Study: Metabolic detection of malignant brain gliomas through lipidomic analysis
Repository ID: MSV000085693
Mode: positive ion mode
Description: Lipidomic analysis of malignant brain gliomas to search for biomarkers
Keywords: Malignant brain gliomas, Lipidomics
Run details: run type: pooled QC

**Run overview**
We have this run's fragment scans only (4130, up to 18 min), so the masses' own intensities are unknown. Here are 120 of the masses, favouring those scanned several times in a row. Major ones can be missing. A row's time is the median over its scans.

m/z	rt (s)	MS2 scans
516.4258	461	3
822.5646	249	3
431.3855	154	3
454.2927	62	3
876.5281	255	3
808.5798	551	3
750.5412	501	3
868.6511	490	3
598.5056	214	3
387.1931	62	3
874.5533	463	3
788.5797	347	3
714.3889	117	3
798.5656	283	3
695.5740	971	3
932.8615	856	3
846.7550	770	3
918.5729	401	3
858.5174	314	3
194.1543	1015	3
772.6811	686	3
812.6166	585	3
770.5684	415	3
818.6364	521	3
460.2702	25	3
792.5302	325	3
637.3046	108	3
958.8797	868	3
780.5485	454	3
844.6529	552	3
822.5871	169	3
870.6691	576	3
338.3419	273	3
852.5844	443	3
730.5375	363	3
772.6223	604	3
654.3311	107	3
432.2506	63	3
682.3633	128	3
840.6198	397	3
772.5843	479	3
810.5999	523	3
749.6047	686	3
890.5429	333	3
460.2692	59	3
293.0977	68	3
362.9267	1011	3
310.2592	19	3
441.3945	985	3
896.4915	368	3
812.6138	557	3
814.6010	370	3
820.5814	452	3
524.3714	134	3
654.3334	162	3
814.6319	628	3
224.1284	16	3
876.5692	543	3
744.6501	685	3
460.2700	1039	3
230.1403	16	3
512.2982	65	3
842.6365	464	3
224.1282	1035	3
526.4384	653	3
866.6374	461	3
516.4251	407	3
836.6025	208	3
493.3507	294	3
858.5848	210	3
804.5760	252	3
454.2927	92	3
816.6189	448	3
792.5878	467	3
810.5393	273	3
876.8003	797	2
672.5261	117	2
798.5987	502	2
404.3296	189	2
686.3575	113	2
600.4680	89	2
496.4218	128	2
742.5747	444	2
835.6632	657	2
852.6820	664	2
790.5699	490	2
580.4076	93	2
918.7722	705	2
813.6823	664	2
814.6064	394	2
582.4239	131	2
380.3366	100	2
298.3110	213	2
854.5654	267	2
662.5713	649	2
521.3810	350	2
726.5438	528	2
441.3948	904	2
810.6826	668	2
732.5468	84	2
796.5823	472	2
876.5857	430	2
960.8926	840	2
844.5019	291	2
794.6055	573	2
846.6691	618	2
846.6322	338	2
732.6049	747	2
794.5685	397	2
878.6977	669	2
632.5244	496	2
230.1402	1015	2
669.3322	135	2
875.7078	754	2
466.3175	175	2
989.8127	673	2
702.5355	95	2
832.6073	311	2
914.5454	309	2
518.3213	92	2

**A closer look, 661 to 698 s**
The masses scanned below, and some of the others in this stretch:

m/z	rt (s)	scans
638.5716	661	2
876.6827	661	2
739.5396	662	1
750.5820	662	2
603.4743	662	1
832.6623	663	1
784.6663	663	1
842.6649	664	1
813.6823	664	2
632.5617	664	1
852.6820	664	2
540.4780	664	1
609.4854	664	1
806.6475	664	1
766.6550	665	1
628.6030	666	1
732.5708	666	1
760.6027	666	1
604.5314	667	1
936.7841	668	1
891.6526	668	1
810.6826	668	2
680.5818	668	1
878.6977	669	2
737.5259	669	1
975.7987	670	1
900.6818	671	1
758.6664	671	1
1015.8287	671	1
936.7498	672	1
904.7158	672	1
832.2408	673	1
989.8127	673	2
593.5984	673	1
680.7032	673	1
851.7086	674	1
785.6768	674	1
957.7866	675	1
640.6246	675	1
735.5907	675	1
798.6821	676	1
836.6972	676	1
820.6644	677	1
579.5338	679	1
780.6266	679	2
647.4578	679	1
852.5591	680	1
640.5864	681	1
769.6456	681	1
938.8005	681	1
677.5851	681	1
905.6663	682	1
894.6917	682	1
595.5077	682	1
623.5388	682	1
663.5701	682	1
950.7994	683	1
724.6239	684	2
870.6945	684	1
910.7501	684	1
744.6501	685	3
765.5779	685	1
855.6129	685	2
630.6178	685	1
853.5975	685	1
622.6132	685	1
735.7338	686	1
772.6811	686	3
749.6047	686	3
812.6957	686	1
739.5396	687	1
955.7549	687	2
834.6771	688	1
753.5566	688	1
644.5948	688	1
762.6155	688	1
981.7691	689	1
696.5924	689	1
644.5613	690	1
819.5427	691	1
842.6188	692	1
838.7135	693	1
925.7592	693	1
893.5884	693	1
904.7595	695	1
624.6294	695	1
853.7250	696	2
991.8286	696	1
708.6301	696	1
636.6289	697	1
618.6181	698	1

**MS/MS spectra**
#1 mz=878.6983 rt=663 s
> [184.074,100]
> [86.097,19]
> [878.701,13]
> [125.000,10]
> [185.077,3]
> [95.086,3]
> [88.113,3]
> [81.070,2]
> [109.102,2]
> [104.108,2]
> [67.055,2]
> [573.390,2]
[M+H]+ of PC O-44:5, C52H96NO7P (rule-based lipid annotation).
Fragment ions:
- 86.097 = C5H12N+
- 125.000 = C2H6O4P+
- 184.074 = C5H15NO4P+
- 878.701 = precursor

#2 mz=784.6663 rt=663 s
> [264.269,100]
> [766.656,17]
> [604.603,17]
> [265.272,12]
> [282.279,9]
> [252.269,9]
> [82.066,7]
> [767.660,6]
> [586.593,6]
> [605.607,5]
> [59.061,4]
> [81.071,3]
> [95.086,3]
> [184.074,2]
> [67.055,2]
Level 3: HexCer 18:1;O2/22:0 | C46H89NO8 | [M+H]+.
Fragment ions:
- 82.066 = C5H8N+
- 252.269 = C17H34N+
- 264.269 = C18H34N+
- 282.279 = C18H36NO+
- 586.593 = C40H76NO+ (C6H14O7 lost)
- 604.603 = C40H78NO2+ (C6H12O6 lost)
- 766.656 = C46H88NO7+ (H2O lost)

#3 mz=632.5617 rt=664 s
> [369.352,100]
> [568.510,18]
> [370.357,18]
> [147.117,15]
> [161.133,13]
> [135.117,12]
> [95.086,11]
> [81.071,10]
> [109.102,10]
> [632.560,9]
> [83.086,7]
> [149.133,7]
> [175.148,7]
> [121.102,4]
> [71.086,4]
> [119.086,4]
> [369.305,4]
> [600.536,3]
Tentative composition C40H74NO4+.
Fragment ions:
- 81.071 = C6H9+
- 83.086 = C6H11+
- 95.086 = C7H11+
- 109.102 = C8H13+
- 121.102 = C9H13+
- 135.117 = C10H15+
- 147.117 = C11H15+
- 149.133 = C11H17+
- 161.133 = C12H17+
- 175.148 = C13H19+
- 369.352 = C27H45+
- 568.510 = C38H66NO2+
- 632.560 = precursor

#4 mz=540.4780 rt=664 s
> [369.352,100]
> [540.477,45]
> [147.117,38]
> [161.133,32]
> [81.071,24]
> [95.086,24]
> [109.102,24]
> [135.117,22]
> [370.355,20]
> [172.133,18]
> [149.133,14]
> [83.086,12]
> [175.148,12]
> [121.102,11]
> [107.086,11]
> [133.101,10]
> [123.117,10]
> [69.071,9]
Likely formula C36H61NO2 ([M+H]+, ion C36H62NO2+).
Fragment ions:
- 69.071 = C5H9+
- 81.071 = C6H9+
- 83.086 = C6H11+
- 95.086 = C7H11+
- 107.086 = C8H11+
- 109.102 = C8H13+
- 121.102 = C9H13+
- 123.117 = C9H15+
- 133.101 = C10H13+
- 135.117 = C10H15+
- 147.117 = C11H15+
- 149.133 = C11H17+
- 161.133 = C12H17+
- 172.133 = C9H18NO2+
- 175.148 = C13H19+
- 369.352 = C27H45+ (C9H17NO2 lost)
- 540.477 = precursor
Possible structures for C36H61NO2 [M+H]+ (probability):
- CC(C)CCCC(C)C1CCC2C3CC=C4CC(NCC5(CC(=O)O)CCCCC5)CCC4(C)C3CCC12C (in silico), p=9%
- CC(C)CCCC(C)C1CCC2C3CC=C4CC(OC(=O)CC5(CN)CCCCC5)CCC4(C)C3CCC12C (in silico), p=6%
- none of these, p=85%

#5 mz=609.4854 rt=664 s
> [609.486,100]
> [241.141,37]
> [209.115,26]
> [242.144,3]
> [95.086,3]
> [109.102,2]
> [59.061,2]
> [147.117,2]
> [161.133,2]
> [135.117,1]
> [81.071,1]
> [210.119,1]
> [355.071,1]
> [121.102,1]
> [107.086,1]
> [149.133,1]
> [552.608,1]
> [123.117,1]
Likely formula C38H66O4 ([M+Na]+, ion C38H66NaO4+). Likely class: Steroids and steroid derivatives.
Fragment ions:
- 95.086 = C7H11+
- 109.102 = C8H13+
- 147.117 = C11H15+
- 161.133 = C12H17+
- 209.115 = C10H18NaO3+
- 241.141 = C11H22NaO4+
- 609.486 = precursor

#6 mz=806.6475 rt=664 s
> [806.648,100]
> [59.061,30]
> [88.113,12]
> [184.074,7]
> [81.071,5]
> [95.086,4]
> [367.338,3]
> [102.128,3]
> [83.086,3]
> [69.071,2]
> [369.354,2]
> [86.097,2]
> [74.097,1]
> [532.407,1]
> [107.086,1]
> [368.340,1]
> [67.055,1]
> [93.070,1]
Comes out with scan 2, and the two masses fit one molecule, C46H89NO8, as [M+H]+ there and [M+Na]+ here. So this ion is probably C46H89NNaO8+.

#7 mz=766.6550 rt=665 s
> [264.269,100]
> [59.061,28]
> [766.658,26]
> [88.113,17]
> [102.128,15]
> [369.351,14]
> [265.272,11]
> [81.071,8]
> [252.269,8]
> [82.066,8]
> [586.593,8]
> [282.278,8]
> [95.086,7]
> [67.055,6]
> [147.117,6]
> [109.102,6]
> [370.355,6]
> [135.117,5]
Elutes with scan 2, and together they fit one molecule, C46H89NO8, as [M+H]+ there and [M+H-H2O]+ here. Tentatively the lipid HexCer 40:1;O2 (C46H89NO8, [M+H-H2O]+).
Fragment ions:
- 67.055 = C5H7+
- 81.071 = C6H9+
- 82.066 = C5H8N+
- 88.113 = C5H14N+
- 95.086 = C7H11+
- 102.128 = C6H16N+
- 109.102 = C8H13+
- 135.117 = C10H15+
- 147.117 = C11H15+
- 252.269 = C17H34N+
- 264.269 = C18H34N+
- 369.351 = C27H45+
- 586.593 = C40H76NO+ (C6H12O6 lost)
- 766.658 = precursor

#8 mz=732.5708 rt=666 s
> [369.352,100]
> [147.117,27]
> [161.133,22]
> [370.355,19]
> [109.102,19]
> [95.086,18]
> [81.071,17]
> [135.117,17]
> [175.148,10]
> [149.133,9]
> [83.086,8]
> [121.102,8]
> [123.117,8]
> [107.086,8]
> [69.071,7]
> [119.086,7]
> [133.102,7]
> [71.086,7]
Low-mass fragments fit 161.133 C12H17+, 149.133 C11H17+, 147.117 C11H15+, 135.117 C10H15+, 133.102 C10H13+, 123.117 C9H15+, 121.102 C9H13+, 119.086 C9H11+, 109.102 C8H13+, 107.086 C8H11+, 95.086 C7H11+, 83.086 C6H11+, 81.071 C6H9+, 71.086 C5H11+, 69.071 C5H9+. Formula: undetermined. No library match.

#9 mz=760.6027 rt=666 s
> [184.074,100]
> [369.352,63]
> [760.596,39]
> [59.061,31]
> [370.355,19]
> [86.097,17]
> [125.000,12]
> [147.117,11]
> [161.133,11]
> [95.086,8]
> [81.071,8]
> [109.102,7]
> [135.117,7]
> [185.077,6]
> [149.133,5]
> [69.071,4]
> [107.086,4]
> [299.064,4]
Low-mass fragments fit 161.133 C12H17+, 147.117 C11H15+, 135.117 C10H15+, 109.102 C8H13+, 95.086 C7H11+, 86.097 C5H12N+, 81.071 C6H9+, 59.061 C2H7N2+. Formula: undetermined. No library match.

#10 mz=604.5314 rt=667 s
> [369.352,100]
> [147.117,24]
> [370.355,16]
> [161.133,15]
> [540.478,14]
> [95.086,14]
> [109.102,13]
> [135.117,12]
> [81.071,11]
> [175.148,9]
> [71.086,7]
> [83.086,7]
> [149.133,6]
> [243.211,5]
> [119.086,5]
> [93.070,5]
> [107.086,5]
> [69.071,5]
Appears at about the same time as scan 5, and together they fit one molecule, C38H66O4, as [M+Na]+ there and [M+NH4]+ here. So this ion is probably C38H70NO4+.
Fragment ions:
- 69.071 = C5H9+
- 71.086 = C5H11+
- 81.071 = C6H9+
- 83.086 = C6H11+
- 93.070 = C7H9+
- 95.086 = C7H11+
- 107.086 = C8H11+
- 109.102 = C8H13+
- 119.086 = C9H11+
- 135.117 = C10H15+
- 147.117 = C11H15+
- 149.133 = C11H17+
- 161.133 = C12H17+
- 175.148 = C13H19+
- 243.211 = C18H27+
- 369.352 = C27H45+
- 540.478 = C36H62NO2+

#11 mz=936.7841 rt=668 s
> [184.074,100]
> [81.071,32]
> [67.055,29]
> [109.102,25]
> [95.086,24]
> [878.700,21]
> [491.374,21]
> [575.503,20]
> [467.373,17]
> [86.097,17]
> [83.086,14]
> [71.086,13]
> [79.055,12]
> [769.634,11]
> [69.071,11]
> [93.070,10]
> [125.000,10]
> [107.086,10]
Low-mass fragments fit 109.102 C8H13+, 107.086 C8H11+, 95.086 C7H11+, 93.070 C7H9+, 86.097 C5H12N+, 83.086 C6H11+, 81.071 C6H9+, 79.055 C6H7+, 71.086 C5H11+, 69.071 C5H9+, 67.055 C5H7+. Formula: undetermined. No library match.

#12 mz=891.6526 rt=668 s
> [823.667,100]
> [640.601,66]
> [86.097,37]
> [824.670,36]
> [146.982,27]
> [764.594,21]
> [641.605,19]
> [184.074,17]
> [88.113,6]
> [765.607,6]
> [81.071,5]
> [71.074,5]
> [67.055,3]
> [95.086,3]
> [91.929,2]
Low-mass fragments fit 88.113 C5H14N+, 86.097 C5H12N+. Formula: undetermined. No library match.

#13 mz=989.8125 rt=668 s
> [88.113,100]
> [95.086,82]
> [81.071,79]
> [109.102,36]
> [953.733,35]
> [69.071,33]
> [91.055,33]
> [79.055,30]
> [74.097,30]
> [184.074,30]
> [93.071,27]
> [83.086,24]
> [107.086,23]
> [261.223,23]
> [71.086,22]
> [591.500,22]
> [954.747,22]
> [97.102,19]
Low-mass fragments fit 109.102 C8H13+, 107.086 C8H11+, 97.102 C7H13+, 95.086 C7H11+, 93.071 C7H9+, 91.055 C7H7+, 88.113 C5H14N+, 83.086 C6H11+, 81.071 C6H9+, 79.055 C6H7+, 74.097 C4H12N+, 71.086 C5H11+, 69.071 C5H9+. Formula: undetermined. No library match.

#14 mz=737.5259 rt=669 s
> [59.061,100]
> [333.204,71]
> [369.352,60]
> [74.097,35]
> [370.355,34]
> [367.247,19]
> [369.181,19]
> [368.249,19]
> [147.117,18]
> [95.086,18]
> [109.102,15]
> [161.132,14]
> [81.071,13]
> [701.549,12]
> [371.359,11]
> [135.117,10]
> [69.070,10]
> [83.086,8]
Low-mass fragments fit 147.117 C11H15+, 135.117 C10H15+, 109.102 C8H13+, 95.086 C7H11+, 83.086 C6H11+, 81.071 C6H9+, 74.097 C4H12N+, 69.070 C5H9+, 59.061 C2H7N2+. Formula: undetermined. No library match.

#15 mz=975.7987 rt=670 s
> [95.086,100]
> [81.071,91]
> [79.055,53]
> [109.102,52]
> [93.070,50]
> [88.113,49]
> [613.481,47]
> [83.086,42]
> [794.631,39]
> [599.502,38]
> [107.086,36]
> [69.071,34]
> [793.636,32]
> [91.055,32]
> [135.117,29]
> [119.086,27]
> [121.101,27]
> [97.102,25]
Low-mass fragments fit 135.117 C10H15+, 121.101 C9H13+, 119.086 C9H11+, 109.102 C8H13+, 107.086 C8H11+, 97.102 C7H13+, 95.086 C7H11+, 93.070 C7H9+, 91.055 C7H7+, 88.113 C5H14N+, 83.086 C6H11+, 81.071 C6H9+, 79.055 C6H7+, 69.071 C5H9+. Formula: undetermined. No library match.

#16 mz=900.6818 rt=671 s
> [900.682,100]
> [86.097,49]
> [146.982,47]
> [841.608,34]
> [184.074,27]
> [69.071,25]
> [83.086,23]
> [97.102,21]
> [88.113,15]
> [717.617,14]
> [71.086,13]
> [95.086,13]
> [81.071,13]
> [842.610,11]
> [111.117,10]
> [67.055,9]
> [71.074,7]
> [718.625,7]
Elutes with scan 1, and together they fit one molecule, C52H96NO7P, as [M+H]+ there and [M+Na]+ here. Without that clue: Ion formula C54H95NO7P+; adduct and structure open. A better scan would help confirm this.
Fragment ions:
- 67.055 = C5H7+
- 69.071 = C5H9+
- 71.086 = C5H11+
- 81.071 = C6H9+
- 83.086 = C6H11+
- 86.097 = C5H12N+
- 88.113 = C5H14N+
- 95.086 = C7H11+
- 97.102 = C7H13+
- 111.117 = C8H15+
- 184.074 = C5H15NO4P+
- 900.682 = precursor

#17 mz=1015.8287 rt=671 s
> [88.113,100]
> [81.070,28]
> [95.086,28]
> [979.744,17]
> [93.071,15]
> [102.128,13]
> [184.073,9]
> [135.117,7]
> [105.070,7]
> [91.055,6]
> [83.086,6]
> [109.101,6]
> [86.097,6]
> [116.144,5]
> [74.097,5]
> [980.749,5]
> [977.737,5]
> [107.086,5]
Low-mass fragments fit 135.117 C10H15+, 116.144 C7H18N+, 109.101 C8H13+, 105.070 C8H9+, 102.128 C6H16N+, 95.086 C7H11+, 93.071 C7H9+, 91.055 C7H7+, 88.113 C5H14N+, 86.097 C5H12N+, 83.086 C6H11+, 81.070 C6H9+, 74.097 C4H12N+. Formula: undetermined. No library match.

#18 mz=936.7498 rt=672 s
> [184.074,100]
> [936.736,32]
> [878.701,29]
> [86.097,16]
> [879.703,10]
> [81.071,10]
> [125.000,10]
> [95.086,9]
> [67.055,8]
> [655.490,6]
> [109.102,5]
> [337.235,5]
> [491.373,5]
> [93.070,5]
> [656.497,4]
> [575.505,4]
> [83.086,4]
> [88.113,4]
Low-mass fragments fit 109.102 C8H13+, 95.086 C7H11+, 86.097 C5H12N+, 81.071 C6H9+, 67.055 C5H7+. Formula: undetermined. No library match.

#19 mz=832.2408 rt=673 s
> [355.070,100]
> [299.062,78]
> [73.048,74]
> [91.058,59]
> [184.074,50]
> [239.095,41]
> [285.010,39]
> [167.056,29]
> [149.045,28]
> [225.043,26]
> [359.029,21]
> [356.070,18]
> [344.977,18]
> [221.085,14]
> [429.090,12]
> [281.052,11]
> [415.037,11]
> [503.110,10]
Formula: undetermined. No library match.

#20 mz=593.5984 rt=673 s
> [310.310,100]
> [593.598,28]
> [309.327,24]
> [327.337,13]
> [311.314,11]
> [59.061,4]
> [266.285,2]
[M+H]+ of C38H76N2O2; probably CCCCCCCCCCCCCCCCCC(=O)NCCNC(=O)CCCCCCCCCCCCCCCCC or a near isomer.
Fragment ions:
- 59.061 = C2H7N2+
- 309.327 = C20H41N2+
- 310.310 = C20H40NO+
- 327.337 = C20H43N2O+
- 593.598 = precursor

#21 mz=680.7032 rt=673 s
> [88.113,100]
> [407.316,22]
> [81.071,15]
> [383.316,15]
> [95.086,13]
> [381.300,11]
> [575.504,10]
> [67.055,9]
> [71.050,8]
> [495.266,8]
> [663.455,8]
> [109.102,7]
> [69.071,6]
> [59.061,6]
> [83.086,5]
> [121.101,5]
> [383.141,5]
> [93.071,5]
Low-mass fragments fit 121.101 C9H13+, 109.102 C8H13+, 95.086 C7H11+, 88.113 C5H14N+, 83.086 C6H11+, 81.071 C6H9+, 71.050 C4H7O+, 69.071 C5H9+, 67.055 C5H7+, 59.061 C2H7N2+. Formula: undetermined. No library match.

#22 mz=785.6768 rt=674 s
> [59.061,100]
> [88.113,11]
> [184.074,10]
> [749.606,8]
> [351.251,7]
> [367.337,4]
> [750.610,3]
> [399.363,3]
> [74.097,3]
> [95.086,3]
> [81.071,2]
Tentative composition C49H89N2O5+. This ion alone may not settle the call.
Fragment ions:
- 59.061 = C2H7N2+
- 88.113 = C5H14N+
- 367.337 = C27H43+

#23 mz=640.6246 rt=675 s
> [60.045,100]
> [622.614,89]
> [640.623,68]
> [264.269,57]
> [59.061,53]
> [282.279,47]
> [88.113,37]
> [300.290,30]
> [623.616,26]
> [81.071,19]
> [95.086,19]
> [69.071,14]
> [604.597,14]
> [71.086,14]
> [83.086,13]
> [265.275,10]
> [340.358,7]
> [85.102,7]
Tentatively the lipid Cer 40:0;O3 (C40H81NO4, [M+H]+).
Fragment ions:
- 60.045 = C2H6NO+
- 69.071 = C5H9+
- 71.086 = C5H11+
- 81.071 = C6H9+
- 83.086 = C6H11+
- 85.102 = C6H13+
- 88.113 = C5H14N+
- 95.086 = C7H11+
- 264.269 = C18H34N+
- 282.279 = C18H36NO+
- 300.290 = C18H38NO2+
- 340.358 = C22H46NO+
- 622.614 = C40H80NO3+ (H2O lost)
- 640.623 = precursor

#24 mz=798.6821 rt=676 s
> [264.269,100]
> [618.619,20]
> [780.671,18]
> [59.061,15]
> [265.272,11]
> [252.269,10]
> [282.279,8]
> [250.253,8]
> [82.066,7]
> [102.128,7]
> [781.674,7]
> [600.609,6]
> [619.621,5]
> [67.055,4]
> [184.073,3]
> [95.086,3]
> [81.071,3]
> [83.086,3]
Lipid: HexCer 18:1;O2/23:0 (C47H91NO8, [M+H]+). Double-bond positions are not determined.
Fragment ions:
- 82.066 = C5H8N+
- 102.128 = C6H16N+
- 250.253 = C17H32N+
- 252.269 = C17H34N+
- 264.269 = C18H34N+
- 282.279 = C18H36NO+
- 600.609 = C41H78NO+ (C6H14O7 lost)
- 618.619 = C41H80NO2+ (C6H12O6 lost)
- 780.671 = C47H90NO7+ (H2O lost)

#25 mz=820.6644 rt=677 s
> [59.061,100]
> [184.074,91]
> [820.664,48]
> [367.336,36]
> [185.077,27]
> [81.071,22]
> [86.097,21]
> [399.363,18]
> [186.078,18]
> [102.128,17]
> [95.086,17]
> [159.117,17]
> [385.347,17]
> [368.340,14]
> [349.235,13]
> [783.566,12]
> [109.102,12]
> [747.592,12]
Elutes with scan 24, and together they fit one molecule, C47H91NO8, as [M+H]+ there and [M+Na]+ here. Going by this scan only: Low-mass fragments fit 159.117 C12H15+, 109.102 C8H13+, 102.128 C6H16N+, 95.086 C7H11+, 86.097 C5H12N+, 81.071 C6H9+, 59.061 C2H7N2+. Formula: undetermined. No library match.

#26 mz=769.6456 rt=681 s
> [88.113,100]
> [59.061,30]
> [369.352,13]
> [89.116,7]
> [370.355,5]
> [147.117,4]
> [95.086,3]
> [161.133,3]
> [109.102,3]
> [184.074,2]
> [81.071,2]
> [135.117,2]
Low-mass fragments fit 88.113 C5H14N+, 59.061 C2H7N2+. Formula: undetermined. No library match.

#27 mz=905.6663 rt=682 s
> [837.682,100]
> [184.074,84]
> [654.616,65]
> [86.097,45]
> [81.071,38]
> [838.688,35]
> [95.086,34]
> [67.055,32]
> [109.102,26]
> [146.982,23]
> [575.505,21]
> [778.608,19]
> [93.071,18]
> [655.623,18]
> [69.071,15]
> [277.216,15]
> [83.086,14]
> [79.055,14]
Low-mass fragments fit 109.102 C8H13+, 95.086 C7H11+, 93.071 C7H9+, 86.097 C5H12N+, 83.086 C6H11+, 81.071 C6H9+, 79.055 C6H7+, 69.071 C5H9+, 67.055 C5H7+. Formula: undetermined. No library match.

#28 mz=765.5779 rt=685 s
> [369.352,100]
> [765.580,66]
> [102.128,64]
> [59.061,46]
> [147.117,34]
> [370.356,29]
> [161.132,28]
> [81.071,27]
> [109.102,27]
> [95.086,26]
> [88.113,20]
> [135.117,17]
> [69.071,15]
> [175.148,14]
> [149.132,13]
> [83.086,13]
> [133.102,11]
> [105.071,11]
Likely formula C47H82O5 ([M+K]+, ion C47H82KO5+). This ion alone may not settle the call.
Fragment ions:
- 69.071 = C5H9+
- 81.071 = C6H9+
- 83.086 = C6H11+
- 95.086 = C7H11+
- 105.071 = C8H9+
- 109.102 = C8H13+
- 133.102 = C10H13+
- 135.117 = C10H15+
- 147.117 = C11H15+
- 149.132 = C11H17+
- 161.132 = C12H17+
- 175.148 = C13H19+
- 369.352 = C27H45+
- 765.580 = precursor

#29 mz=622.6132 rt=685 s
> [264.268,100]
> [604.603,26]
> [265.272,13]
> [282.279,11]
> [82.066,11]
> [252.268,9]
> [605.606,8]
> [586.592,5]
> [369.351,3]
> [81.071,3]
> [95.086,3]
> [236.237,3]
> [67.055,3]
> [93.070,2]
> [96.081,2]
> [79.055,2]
ceramide; Cer 18:1;O2/22:0; C40H79NO3; [M+H]+. Double-bond positions are not determined.
Fragment ions:
- 82.066 = C5H8N+
- 252.268 = C17H34N+
- 264.268 = C18H34N+
- 282.279 = C18H36NO+
- 586.592 = C40H76NO+ (2 H2O lost)
- 604.603 = C40H78NO2+ (H2O lost)

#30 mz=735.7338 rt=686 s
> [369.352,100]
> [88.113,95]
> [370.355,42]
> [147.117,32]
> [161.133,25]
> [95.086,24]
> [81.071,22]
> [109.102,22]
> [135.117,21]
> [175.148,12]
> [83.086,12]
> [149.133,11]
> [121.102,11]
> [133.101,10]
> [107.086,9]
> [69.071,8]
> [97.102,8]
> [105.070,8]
Low-mass fragments fit 161.133 C12H17+, 149.133 C11H17+, 147.117 C11H15+, 135.117 C10H15+, 133.101 C10H13+, 121.102 C9H13+, 109.102 C8H13+, 107.086 C8H11+, 105.070 C8H9+, 97.102 C7H13+, 95.086 C7H11+, 88.113 C5H14N+, 83.086 C6H11+, 81.071 C6H9+, 69.071 C5H9+. Ranked ion formulas (unconfirmed): C47H95N2O3+, score 0.27. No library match.

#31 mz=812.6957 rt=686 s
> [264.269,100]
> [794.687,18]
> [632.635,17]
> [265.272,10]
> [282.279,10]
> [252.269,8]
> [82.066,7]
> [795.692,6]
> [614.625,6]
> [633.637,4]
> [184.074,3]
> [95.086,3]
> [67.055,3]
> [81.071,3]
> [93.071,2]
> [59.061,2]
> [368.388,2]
[M+H]+ of HexCer 18:1;O2/24:0, C48H93NO8 (rule-based lipid annotation). Double-bond positions are not determined.
Fragment ions:
- 82.066 = C5H8N+
- 252.269 = C17H34N+
- 264.269 = C18H34N+
- 282.279 = C18H36NO+
- 614.625 = C42H80NO+ (C6H14O7 lost)
- 632.635 = C42H82NO2+ (C6H12O6 lost)
- 794.687 = C48H92NO7+ (H2O lost)

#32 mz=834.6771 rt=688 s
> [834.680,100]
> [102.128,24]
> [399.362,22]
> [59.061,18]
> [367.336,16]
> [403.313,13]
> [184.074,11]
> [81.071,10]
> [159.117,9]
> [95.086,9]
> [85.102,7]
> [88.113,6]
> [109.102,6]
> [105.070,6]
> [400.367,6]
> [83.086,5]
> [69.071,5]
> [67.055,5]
Comes out with scan 31, and the two masses fit one molecule, C48H93NO8, as [M+H]+ there and [M+Na]+ here. Going by this scan only: Low-mass fragments fit 159.117 C12H15+, 109.102 C8H13+, 105.070 C8H9+, 102.128 C6H16N+, 95.086 C7H11+, 88.113 C5H14N+, 85.102 C6H13+, 83.086 C6H11+, 81.071 C6H9+, 69.071 C5H9+, 67.055 C5H7+, 59.061 C2H7N2+. Formula: undetermined. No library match.

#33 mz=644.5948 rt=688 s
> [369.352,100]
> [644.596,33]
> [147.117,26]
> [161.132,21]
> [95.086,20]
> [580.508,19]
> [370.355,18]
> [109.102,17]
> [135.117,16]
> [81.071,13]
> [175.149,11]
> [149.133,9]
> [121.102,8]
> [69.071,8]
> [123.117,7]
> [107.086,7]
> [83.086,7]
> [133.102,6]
Comes out with scan 29, and the two masses fit one molecule, C40H79NO3, as [M+H]+ there and [M+Na]+ here. Probably Cer 40:1;O2, C40H79NO3, as [M+Na]+. This ion alone may not settle the call.
Fragment ions:
- 69.071 = C5H9+
- 81.071 = C6H9+
- 83.086 = C6H11+
- 95.086 = C7H11+
- 107.086 = C8H11+
- 109.102 = C8H13+
- 121.102 = C9H13+
- 123.117 = C9H15+
- 133.102 = C10H13+
- 135.117 = C10H15+
- 147.117 = C11H15+
- 149.133 = C11H17+
- 161.132 = C12H17+
- 175.149 = C13H19+
- 644.596 = precursor

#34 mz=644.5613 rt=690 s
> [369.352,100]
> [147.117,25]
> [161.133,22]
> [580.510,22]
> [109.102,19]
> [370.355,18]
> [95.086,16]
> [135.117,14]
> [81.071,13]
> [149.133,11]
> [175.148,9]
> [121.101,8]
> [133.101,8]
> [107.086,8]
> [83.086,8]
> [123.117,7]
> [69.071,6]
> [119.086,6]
Tentative composition C41H74NO4+.
Fragment ions:
- 69.071 = C5H9+
- 81.071 = C6H9+
- 83.086 = C6H11+
- 95.086 = C7H11+
- 107.086 = C8H11+
- 109.102 = C8H13+
- 119.086 = C9H11+
- 121.101 = C9H13+
- 123.117 = C9H15+
- 133.101 = C10H13+
- 135.117 = C10H15+
- 147.117 = C11H15+
- 149.133 = C11H17+
- 161.133 = C12H17+
- 175.148 = C13H19+
- 369.352 = C27H45+
- 580.510 = C39H66NO2+

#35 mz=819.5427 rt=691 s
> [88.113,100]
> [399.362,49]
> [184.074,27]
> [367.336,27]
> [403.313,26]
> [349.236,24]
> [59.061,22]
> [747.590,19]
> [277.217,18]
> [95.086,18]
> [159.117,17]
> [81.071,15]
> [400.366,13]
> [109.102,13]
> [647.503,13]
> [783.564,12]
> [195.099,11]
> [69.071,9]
Low-mass fragments fit 159.117 C12H15+, 109.102 C8H13+, 95.086 C7H11+, 88.113 C5H14N+, 81.071 C6H9+, 69.071 C5H9+, 59.061 C2H7N2+. Formula: undetermined. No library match.

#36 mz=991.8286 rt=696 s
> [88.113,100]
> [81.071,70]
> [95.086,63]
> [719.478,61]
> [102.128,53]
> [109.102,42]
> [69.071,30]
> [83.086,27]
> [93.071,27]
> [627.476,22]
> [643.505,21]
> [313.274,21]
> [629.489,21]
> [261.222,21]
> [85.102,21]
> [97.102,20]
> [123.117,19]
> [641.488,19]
Low-mass fragments fit 123.117 C9H15+, 109.102 C8H13+, 102.128 C6H16N+, 97.102 C7H13+, 95.086 C7H11+, 93.071 C7H9+, 88.113 C5H14N+, 85.102 C6H13+, 83.086 C6H11+, 81.071 C6H9+, 69.071 C5H9+. Formula: undetermined. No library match.

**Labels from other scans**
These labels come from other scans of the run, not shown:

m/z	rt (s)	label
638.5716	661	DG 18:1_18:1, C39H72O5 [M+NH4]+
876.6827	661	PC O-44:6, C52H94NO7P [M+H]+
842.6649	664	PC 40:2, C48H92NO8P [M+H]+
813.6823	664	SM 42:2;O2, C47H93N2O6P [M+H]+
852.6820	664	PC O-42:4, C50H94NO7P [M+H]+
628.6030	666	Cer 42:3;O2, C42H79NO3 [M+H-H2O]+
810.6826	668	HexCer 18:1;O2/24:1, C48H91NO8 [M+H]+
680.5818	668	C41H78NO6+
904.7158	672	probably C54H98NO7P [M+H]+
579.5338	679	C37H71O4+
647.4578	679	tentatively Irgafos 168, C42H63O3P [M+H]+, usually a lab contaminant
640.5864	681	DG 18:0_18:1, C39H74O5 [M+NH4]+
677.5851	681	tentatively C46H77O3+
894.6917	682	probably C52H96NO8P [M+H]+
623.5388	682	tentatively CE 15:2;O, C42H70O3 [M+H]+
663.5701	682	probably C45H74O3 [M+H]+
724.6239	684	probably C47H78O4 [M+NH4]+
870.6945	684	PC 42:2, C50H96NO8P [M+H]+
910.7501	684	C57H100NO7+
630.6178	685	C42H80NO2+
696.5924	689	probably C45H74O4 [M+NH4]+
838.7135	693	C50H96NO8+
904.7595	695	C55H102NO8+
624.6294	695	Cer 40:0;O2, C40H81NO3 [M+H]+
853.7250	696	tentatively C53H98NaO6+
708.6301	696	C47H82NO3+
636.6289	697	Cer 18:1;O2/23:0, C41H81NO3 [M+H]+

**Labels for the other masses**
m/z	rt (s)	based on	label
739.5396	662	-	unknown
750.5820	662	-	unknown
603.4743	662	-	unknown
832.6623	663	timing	probably [M+Na]+ of the molecule that gives 810.6826 (HexCer 18:1;O2/24:1)
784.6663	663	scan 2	HexCer 18:1;O2/22:0, C46H89NO8 [M+H]+
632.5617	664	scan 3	tentatively C40H74NO4+
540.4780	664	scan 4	probably C36H61NO2 [M+H]+
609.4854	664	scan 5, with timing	probably [M+Na]+ of the molecule that gives 604.5314 (C38H66O4)
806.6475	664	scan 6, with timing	probably [M+Na]+ of the molecule that gives 784.6663 (HexCer 18:1;O2/22:0)
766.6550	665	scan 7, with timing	probably [M+H-H2O]+ of the molecule that gives 784.6663 (HexCer 18:1;O2/22:0)
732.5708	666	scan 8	unknown
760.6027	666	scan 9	unknown
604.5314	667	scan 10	probably C38H66O4 [M+NH4]+
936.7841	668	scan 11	unknown
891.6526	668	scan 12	unknown
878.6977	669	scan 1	PC O-44:5, C52H96NO7P [M+H]+
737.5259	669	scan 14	unknown
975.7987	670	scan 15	unknown
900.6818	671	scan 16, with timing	probably C54H95NO7P+, though it may just be [M+Na]+ of the molecule that gives 878.6977 (PC O-44:5)
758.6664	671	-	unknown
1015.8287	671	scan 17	unknown
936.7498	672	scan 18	unknown
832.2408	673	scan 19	unknown
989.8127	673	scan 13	unknown
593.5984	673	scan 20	likely CCCCCCCCCCCCCCCCCC(=O)NCCNC(=O)CCCCCCCCCCCCCCCCC or an isomer, C38H76N2O2 [M+H]+, usually a lab contaminant
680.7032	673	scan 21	unknown
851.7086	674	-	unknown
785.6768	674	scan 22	tentatively C49H89N2O5+
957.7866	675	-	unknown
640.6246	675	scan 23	tentatively Cer 40:0;O3, C40H81NO4 [M+H]+
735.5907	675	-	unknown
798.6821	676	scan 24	HexCer 18:1;O2/23:0, C47H91NO8 [M+H]+
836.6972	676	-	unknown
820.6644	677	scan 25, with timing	probably [M+Na]+ of the molecule that gives 798.6821 (HexCer 18:1;O2/23:0)
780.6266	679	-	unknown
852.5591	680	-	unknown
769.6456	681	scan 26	unknown
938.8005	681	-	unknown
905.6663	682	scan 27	unknown
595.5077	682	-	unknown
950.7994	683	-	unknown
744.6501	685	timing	probably [M+NH4]+ of the molecule that gives 765.5779 (C47H82O5)
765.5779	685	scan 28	probably C47H82O5 [M+K]+
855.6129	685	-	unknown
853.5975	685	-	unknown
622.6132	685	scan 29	Cer 18:1;O2/22:0, C40H79NO3 [M+H]+
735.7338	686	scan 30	unknown
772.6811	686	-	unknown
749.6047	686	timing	probably [M+Na]+ of the molecule that gives 765.5779 (C47H82O5)
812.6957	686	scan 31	HexCer 18:1;O2/24:0, C48H93NO8 [M+H]+
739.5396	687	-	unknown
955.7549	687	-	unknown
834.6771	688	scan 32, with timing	probably [M+Na]+ of the molecule that gives 812.6957 (HexCer 18:1;O2/24:0)
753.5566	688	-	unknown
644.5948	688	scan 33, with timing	probably [M+Na]+ of the molecule that gives 622.6132 (Cer 18:1;O2/22:0)
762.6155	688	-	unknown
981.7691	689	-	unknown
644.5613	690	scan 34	tentatively C41H74NO4+
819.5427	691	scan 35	unknown
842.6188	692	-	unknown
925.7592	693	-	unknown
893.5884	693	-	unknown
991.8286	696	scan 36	unknown
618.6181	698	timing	probably [M+H-H2O]+ of the molecule that gives 636.6289 (Cer 18:1;O2/23:0)

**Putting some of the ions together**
- At 663 s, 3 masses probably come from one molecule, HexCer 18:1;O2/22:0 (C46H89NO8): 784.6663 [M+H]+, 806.6475 [M+Na]+ and 766.6550 [M+H-H2O]+.
- At 667 s, 2 masses probably come from one molecule, C38H66O4: 604.5314 [M+NH4]+ and 609.4854 [M+Na]+.
- At 668 s, 2 masses probably come from one molecule, HexCer 18:1;O2/24:1 (C48H91NO8): 810.6826 [M+H]+ and 832.6623 [M+Na]+.
- At 676 s, 2 masses probably come from one molecule, HexCer 18:1;O2/23:0 (C47H91NO8): 798.6821 [M+H]+ and 820.6644 [M+Na]+.
- At 685 s, 3 masses probably come from one molecule, C47H82O5: 765.5779 [M+K]+, 749.6047 [M+Na]+ and 744.6501 [M+NH4]+.
- At 685 s, 2 masses probably come from one molecule, Cer 18:1;O2/22:0 (C40H79NO3): 622.6132 [M+H]+ and 644.5948 [M+Na]+.
- At 686 s, 2 masses probably come from one molecule, HexCer 18:1;O2/24:0 (C48H93NO8): 812.6957 [M+H]+ and 834.6771 [M+Na]+.
- At 697 s, 2 masses probably come from one molecule, Cer 18:1;O2/23:0 (C41H81NO3): 636.6289 [M+H]+ and 618.6181 [M+H-H2O]+.